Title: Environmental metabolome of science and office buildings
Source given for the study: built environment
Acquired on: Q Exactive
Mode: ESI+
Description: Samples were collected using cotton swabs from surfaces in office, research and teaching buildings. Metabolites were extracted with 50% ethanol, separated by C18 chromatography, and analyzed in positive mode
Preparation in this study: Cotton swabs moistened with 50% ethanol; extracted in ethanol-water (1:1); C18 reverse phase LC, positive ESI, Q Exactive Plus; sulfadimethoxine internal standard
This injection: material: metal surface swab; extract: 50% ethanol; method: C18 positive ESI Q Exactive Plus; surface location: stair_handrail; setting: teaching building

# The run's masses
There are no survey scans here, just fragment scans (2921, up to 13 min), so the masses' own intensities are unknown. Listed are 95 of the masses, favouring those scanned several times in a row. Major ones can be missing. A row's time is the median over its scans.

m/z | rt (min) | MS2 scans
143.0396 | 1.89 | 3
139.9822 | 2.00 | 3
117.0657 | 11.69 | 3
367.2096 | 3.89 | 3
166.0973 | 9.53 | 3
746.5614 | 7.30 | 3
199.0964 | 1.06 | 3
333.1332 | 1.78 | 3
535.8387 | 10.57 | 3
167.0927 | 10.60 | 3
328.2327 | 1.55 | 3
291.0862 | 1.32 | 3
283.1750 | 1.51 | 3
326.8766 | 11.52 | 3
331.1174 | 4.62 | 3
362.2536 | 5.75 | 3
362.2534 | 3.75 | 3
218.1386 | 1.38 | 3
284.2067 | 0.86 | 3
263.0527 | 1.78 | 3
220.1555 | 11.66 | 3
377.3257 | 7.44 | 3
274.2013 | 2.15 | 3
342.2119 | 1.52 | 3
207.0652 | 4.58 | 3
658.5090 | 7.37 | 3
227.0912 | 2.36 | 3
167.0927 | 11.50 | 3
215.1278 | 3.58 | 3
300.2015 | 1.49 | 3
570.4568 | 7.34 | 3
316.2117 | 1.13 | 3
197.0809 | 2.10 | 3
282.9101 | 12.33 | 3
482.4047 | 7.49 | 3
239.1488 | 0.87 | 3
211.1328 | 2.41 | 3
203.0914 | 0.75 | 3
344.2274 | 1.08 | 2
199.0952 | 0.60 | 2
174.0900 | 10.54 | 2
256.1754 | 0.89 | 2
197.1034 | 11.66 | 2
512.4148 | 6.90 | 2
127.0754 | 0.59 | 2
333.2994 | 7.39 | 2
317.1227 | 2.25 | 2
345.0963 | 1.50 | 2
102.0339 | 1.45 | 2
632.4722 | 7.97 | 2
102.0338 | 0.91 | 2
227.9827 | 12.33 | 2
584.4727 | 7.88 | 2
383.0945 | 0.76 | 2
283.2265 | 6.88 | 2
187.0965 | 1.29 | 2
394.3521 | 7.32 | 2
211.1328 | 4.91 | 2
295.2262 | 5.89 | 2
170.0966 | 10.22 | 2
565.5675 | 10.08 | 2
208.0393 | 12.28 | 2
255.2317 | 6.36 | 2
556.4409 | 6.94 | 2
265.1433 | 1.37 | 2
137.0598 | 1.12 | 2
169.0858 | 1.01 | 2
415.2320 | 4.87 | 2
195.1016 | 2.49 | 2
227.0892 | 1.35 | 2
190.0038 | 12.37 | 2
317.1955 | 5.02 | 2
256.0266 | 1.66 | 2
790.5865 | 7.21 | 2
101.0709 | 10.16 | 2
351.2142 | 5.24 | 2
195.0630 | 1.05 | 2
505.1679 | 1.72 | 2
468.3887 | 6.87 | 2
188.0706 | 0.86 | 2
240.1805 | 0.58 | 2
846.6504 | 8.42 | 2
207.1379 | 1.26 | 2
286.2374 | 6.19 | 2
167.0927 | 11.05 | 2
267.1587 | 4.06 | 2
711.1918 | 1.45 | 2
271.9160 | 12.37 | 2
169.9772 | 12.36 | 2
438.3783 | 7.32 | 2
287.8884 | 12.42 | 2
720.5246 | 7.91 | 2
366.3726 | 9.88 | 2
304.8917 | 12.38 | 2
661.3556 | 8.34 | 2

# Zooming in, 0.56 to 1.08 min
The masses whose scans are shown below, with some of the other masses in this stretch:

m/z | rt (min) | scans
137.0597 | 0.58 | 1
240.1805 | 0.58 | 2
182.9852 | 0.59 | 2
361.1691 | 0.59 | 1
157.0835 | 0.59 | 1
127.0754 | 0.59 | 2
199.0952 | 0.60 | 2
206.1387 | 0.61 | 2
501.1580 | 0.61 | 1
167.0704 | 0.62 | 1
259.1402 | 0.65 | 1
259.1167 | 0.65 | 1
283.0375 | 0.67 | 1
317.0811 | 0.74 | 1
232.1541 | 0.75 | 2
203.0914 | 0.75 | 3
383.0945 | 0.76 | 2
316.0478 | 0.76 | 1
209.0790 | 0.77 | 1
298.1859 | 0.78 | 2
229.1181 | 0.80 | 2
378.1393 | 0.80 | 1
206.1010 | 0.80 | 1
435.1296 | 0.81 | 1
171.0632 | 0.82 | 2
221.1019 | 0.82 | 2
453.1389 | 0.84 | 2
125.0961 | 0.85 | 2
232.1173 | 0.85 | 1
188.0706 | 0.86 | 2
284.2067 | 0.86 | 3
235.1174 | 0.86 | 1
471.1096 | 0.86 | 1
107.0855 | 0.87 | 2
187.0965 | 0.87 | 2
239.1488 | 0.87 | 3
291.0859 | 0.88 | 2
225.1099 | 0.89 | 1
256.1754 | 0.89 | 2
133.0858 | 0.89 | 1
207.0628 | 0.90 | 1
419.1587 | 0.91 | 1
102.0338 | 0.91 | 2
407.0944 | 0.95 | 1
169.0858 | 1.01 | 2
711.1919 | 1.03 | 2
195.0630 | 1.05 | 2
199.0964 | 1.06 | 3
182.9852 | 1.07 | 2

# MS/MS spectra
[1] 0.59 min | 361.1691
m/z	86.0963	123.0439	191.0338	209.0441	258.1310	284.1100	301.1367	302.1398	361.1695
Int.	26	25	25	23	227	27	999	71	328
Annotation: Formula candidates: C18H25N4O2S+, score 0.47.

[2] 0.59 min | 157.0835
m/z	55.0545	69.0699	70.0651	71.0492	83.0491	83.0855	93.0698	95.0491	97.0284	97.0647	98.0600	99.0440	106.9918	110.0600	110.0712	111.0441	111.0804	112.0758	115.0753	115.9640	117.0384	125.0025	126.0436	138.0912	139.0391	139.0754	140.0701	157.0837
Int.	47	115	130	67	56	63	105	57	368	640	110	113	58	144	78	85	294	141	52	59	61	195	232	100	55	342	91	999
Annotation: Fragments with one fitting formula: 115.0753 C6H11O2+, 112.0758 C6H10NO+, 111.0441 C6H7O2+, 110.0712 C5H8N3+, 110.0600 C6H8NO+, 99.0440 C5H7O2+, 98.0600 C5H8NO+, 97.0284 C5H5O2+, 83.0491 C5H7O+.

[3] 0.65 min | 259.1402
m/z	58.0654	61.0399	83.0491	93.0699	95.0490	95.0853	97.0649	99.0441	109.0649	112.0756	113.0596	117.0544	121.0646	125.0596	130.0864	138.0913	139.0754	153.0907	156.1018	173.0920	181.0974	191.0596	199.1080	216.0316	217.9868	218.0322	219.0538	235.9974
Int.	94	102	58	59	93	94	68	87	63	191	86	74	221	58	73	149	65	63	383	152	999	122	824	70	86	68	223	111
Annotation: Formula candidates: C10H19N4O4+, score 0.24. Fragments with one fitting formula: 173.0920 C7H13N2O3+, 156.1018 C8H14NO2+, 139.0754 C8H11O2+, 138.0913 C8H12NO+, 130.0864 C6H12NO2+, 125.0596 C7H9O2+, 121.0646 C8H9O+, 113.0596 C6H9O2+, 112.0756 C6H10NO+, 109.0649 C7H9O+, 99.0441 C5H7O2+, 97.0649 C6H9O+, 95.0853 C7H11+, 95.0490 C6H7O+, 93.0699 C7H9+, 83.0491 C5H7O+, 58.0654 C3H8N+.

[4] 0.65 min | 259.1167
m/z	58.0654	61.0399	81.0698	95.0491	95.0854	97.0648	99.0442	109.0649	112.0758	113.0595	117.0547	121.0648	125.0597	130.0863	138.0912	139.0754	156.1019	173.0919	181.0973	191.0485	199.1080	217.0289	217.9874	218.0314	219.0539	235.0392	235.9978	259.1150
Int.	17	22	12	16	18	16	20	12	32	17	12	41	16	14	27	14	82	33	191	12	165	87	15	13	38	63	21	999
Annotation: Fragments with one fitting formula: 156.1019 C8H14NO2+, 139.0754 C8H11O2+, 138.0912 C8H12NO+, 130.0863 C6H12NO2+, 125.0597 C7H9O2+, 121.0648 C8H9O+, 117.0547 C5H9O3+, 113.0595 C6H9O2+, 112.0758 C6H10NO+, 109.0649 C7H9O+, 99.0442 C5H7O2+, 97.0648 C6H9O+, 95.0854 C7H11+, 95.0491 C6H7O+, 81.0698 C6H9+, 58.0654 C3H8N+.

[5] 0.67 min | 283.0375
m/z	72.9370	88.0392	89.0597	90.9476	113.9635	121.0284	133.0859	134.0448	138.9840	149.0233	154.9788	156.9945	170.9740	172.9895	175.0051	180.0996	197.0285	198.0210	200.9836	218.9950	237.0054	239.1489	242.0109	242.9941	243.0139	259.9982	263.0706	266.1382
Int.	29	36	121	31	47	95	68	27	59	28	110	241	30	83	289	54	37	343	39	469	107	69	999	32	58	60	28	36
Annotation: Reads as iron adduct ion (FeC10H15N2O4+).

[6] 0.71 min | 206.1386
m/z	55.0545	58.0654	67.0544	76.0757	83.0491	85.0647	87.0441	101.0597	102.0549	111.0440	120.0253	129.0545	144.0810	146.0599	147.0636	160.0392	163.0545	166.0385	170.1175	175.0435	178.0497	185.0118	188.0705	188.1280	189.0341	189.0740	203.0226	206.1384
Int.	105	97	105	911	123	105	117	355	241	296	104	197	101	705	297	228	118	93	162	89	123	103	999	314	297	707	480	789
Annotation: Composition C9H20NO4+; not identified further.

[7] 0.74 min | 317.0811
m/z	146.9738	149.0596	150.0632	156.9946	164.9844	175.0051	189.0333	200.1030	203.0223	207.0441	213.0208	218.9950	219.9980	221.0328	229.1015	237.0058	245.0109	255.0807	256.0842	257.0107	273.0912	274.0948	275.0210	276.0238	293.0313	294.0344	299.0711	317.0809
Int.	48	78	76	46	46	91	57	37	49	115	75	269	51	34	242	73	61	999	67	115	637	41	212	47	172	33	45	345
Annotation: Formula candidates: C20H13O4+, score 0.72. The first would be C20H12O4 as [M+H]+. If C20H13O4+: fragment formulas: 299.0711 C20H11O3+, 273.0912 C19H13O2+, 255.0807 C19H11O+, 229.1015 C18H13+. Mass differences fit CO2 to 273.0912.

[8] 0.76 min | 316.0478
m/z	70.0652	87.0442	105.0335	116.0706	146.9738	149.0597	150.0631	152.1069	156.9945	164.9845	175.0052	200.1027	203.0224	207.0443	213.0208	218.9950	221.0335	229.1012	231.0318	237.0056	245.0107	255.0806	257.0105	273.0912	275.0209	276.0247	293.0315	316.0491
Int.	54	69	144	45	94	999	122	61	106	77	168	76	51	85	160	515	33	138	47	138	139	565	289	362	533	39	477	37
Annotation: Reads as calcium adduct ion (CaC8H19NO7Cl+).

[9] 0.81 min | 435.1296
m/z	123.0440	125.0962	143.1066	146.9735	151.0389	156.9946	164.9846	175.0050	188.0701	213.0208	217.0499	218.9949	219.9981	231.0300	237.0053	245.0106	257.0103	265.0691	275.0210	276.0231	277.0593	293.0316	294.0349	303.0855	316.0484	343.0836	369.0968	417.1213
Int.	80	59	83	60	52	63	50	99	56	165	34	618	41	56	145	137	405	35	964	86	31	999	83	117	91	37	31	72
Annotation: Fragments with one fitting formula: 143.1066 C8H15O2+, 125.0962 C8H13O+, 123.0440 C7H7O2+.

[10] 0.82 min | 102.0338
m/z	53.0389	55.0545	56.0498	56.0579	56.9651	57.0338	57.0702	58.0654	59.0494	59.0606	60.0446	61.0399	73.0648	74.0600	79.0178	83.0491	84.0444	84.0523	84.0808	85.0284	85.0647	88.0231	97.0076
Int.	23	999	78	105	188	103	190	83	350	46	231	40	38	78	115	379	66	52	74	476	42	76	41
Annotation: Not annotated.

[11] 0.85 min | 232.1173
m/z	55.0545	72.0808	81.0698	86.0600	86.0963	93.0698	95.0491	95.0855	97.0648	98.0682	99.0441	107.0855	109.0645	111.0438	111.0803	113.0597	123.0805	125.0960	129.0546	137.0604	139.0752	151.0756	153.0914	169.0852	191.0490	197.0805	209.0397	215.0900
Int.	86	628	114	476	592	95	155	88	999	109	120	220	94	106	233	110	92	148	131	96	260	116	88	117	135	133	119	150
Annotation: Ion C10H18NO5+, likely [M+H]+ of C10H17NO5; structure open.
Peak assignments: m/z 55.0545 C4H7+; m/z 72.0808 C4H10N+; m/z 81.0698 C6H9+; m/z 86.0600 C4H8NO+; m/z 86.0963 C5H12N+; m/z 93.0698 C7H9+; m/z 95.0491 C6H7O+; m/z 95.0855 C7H11+; m/z 97.0648 C6H9O+; m/z 99.0441 C5H7O2+; m/z 107.0855 C8H11+; m/z 109.0645 C7H9O+; m/z 111.0438 C6H7O2+; m/z 111.0803 C7H11O+; m/z 113.0597 C6H9O2+; m/z 123.0805 C8H11O+; m/z 125.0960 C8H13O+; m/z 129.0546 C6H9O3+; m/z 137.0604 C8H9O2+; m/z 139.0752 C8H11O2+ (C2H7NO3 lost); m/z 151.0756 C9H11O2+; m/z 153.0914 C9H13O2+ (CH5NO3 lost); m/z 169.0852 C9H13O3+ (CH5NO2 lost); m/z 197.0805 C10H13O4+ (H2O + NH3 lost)

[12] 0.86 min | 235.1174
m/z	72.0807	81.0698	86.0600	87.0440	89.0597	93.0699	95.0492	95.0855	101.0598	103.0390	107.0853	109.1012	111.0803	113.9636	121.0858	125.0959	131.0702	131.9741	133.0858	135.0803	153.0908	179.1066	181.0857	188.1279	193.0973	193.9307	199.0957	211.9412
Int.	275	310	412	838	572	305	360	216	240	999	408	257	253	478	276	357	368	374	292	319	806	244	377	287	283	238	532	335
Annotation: Ion formula probably C10H19O6+.
Peak assignments: m/z 81.0698 C6H9+; m/z 87.0440 C4H7O2+; m/z 89.0597 C4H9O2+; m/z 93.0699 C7H9+; m/z 95.0492 C6H7O+; m/z 95.0855 C7H11+; m/z 101.0598 C5H9O2+; m/z 103.0390 C4H7O3+; m/z 107.0853 C8H11+; m/z 109.1012 C8H13+; m/z 111.0803 C7H11O+; m/z 121.0858 C5H13O3+; m/z 125.0959 C8H13O+; m/z 131.0702 C6H11O3+; m/z 133.0858 C6H13O3+; m/z 135.0803 C9H11O+; m/z 153.0908 C9H13O2+; m/z 181.0857 C10H13O3+ (3 H2O lost); m/z 199.0957 C10H15O4+ (2 H2O lost)

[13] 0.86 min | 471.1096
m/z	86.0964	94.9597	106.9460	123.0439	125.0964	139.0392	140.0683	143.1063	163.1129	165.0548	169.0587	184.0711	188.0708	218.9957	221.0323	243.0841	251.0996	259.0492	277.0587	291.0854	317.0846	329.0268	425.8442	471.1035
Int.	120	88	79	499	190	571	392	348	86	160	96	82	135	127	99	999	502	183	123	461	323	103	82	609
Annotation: Fragments with one fitting formula: 143.1063 C8H15O2+, 139.0392 C7H7O3+, 125.0964 C8H13O+, 123.0439 C7H7O2+, 86.0964 C5H12N+.

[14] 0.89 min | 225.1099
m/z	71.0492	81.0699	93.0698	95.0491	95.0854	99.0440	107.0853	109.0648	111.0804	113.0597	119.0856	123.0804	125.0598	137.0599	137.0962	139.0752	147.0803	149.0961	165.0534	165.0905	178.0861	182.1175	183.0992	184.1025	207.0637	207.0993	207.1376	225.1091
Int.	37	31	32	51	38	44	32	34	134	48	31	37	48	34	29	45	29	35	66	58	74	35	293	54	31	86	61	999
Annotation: Ion formula probably C10H18NaO4+. A better scan would help confirm this.
Peak assignments: m/z 71.0492 C4H7O+; m/z 81.0699 C6H9+; m/z 93.0698 C7H9+; m/z 95.0491 C6H7O+; m/z 95.0854 C7H11+; m/z 99.0440 C5H7O2+; m/z 107.0853 C8H11+; m/z 109.0648 C7H9O+; m/z 111.0804 C7H11O+; m/z 113.0597 C6H9O2+; m/z 119.0856 C9H11+; m/z 123.0804 C8H11O+; m/z 125.0598 C7H9O2+; m/z 137.0599 C8H9O2+; m/z 137.0962 C9H13O+; m/z 139.0752 C8H11O2+; m/z 147.0803 C10H11O+; m/z 149.0961 C10H13O+; m/z 165.0905 C10H13O2+; m/z 183.0992 C8H16NaO3+ (C2H2O lost); m/z 207.0993 C10H16NaO3+ (H2O lost); m/z 225.1091 C10H18NaO4+ precursor

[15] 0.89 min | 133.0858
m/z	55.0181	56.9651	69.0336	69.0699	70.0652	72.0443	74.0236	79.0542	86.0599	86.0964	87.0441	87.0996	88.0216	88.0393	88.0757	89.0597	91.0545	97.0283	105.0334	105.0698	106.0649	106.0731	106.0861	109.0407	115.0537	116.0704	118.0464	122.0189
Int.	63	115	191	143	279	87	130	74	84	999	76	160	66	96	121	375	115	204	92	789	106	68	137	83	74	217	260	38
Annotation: Mass differences fit CH2O2 + H2O to 69.0699. Fragments with one fitting formula: 89.0597 C4H9O2+, 88.0757 C4H10NO+, 88.0393 C3H6NO2+, 87.0441 C4H7O2+, 86.0599 C4H8NO+, 74.0236 C2H4NO2+, 72.0443 C3H6NO+, 70.0652 C4H8N+, 69.0699 C5H9+.

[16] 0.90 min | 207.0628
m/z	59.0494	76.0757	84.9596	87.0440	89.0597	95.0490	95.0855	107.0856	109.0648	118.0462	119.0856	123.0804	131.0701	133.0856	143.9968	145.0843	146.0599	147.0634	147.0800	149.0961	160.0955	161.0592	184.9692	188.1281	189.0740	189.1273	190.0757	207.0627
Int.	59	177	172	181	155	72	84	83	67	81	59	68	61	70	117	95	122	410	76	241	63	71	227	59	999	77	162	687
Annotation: Composition C9H12NaO4+; not identified further. Another ion of the same compound would help confirm this. Much of the strong signal is not assigned to this ion.

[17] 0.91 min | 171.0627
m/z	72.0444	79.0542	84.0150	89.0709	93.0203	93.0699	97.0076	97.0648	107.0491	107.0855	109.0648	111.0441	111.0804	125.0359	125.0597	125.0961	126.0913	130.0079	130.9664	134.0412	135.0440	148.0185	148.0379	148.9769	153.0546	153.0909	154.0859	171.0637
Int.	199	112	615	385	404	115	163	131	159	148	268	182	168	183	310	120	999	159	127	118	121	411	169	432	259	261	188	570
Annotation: Ion formula probably C6H12NaO4+. Much of the strong signal is not assigned to this ion.

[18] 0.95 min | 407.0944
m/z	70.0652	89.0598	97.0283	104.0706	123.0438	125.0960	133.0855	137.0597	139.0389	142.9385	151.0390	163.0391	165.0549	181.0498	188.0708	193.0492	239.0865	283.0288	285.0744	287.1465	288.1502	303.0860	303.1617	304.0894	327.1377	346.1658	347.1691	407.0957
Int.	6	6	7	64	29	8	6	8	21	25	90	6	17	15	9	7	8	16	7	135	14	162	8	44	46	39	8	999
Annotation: Mass differences fit SO3 to 327.1377. Fragments with one fitting formula: 139.0389 C7H7O3+, 137.0597 C8H9O2+, 125.0960 C8H13O+, 123.0438 C7H7O2+, 104.0706 C4H10NO2+.

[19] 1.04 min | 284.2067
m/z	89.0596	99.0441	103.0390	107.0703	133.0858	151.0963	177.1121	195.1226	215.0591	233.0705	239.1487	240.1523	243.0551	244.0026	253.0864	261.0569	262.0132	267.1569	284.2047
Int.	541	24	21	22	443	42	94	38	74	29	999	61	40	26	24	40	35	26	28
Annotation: Ion C12H30NO6+, likely [M+NH4]+ of C12H26O6; structure open. Class: Organooxygen compounds.
Peak assignments: m/z 89.0596 C4H9O2+; m/z 133.0858 C6H13O3+; m/z 151.0963 C6H15O4+; m/z 239.1487 C10H23O6+ (C2H7N lost); m/z 284.2047 C12H30NO6+ precursor
Possible structures for C12H26O6 [M+NH4]+ (probability): 3,6,9,12,15-Pentaoxaheptadecan-1-ol, CCOCCOCCOCCOCCOCCO: 30%; not listed: 70%

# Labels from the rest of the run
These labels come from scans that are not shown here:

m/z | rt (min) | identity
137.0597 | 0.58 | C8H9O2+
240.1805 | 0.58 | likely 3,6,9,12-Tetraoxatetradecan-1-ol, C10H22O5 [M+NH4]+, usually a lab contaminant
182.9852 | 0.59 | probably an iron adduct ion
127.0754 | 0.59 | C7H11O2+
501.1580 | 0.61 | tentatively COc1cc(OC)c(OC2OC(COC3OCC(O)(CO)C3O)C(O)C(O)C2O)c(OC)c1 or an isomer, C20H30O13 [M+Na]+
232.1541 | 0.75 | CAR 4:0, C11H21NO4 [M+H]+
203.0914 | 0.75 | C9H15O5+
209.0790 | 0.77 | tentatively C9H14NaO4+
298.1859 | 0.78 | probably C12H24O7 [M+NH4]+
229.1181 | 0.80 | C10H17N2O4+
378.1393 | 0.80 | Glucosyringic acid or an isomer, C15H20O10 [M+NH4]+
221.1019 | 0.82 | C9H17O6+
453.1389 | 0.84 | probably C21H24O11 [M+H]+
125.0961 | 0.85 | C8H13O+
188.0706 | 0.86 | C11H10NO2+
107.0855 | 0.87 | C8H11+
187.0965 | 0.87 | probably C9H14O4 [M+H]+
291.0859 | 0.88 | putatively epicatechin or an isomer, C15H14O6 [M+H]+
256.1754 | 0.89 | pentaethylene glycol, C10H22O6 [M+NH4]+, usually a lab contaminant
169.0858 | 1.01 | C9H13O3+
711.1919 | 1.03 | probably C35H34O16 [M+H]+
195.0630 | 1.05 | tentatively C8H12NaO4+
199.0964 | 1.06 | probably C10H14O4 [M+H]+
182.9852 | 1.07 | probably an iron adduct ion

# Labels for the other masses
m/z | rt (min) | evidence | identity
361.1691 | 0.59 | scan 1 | not assigned
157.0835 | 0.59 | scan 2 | not assigned
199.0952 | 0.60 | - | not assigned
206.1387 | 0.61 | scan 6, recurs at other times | probably C9H20NO4+ (perhaps background, or a peak's tail)
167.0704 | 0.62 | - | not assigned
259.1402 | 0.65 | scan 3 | not assigned
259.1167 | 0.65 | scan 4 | not assigned
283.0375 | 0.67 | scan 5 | probably an iron adduct ion
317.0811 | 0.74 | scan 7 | not assigned
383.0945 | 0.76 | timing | probably [M+Na]+ of the molecule that gives 378.1393 (Glucosyringic acid or an isomer)
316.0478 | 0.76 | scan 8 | probably a calcium adduct ion
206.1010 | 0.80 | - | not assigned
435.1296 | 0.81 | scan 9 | not assigned
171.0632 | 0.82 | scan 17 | tentatively C6H12NaO4+ (the spectrum may be mixed)
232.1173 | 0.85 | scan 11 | probably C10H17NO5 [M+H]+
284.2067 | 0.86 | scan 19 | probably C12H26O6 [M+NH4]+
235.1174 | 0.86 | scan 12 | tentatively C10H19O6+
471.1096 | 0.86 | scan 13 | not assigned
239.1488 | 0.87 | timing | probably [M+H]+ of the molecule that gives 256.1754 (pentaethylene glycol), usually a lab contaminant
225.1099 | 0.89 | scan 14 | tentatively C10H18NaO4+
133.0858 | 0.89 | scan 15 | not assigned
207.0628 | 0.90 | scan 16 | probably C9H12NaO4+ (the spectrum may be mixed)
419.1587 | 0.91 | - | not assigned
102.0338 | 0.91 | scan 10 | not assigned
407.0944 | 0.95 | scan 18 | not assigned

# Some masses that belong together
- At 0.80 min, 2 masses probably come from one molecule, Glucosyringic acid or an isomer (C15H20O10): 378.1393 [M+NH4]+ and 383.0945 [M+Na]+.
- At 0.89 min, 2 masses probably come from one molecule, pentaethylene glycol (C10H22O6), usually a lab contaminant: 256.1754 [M+NH4]+ and 239.1488 [M+H]+.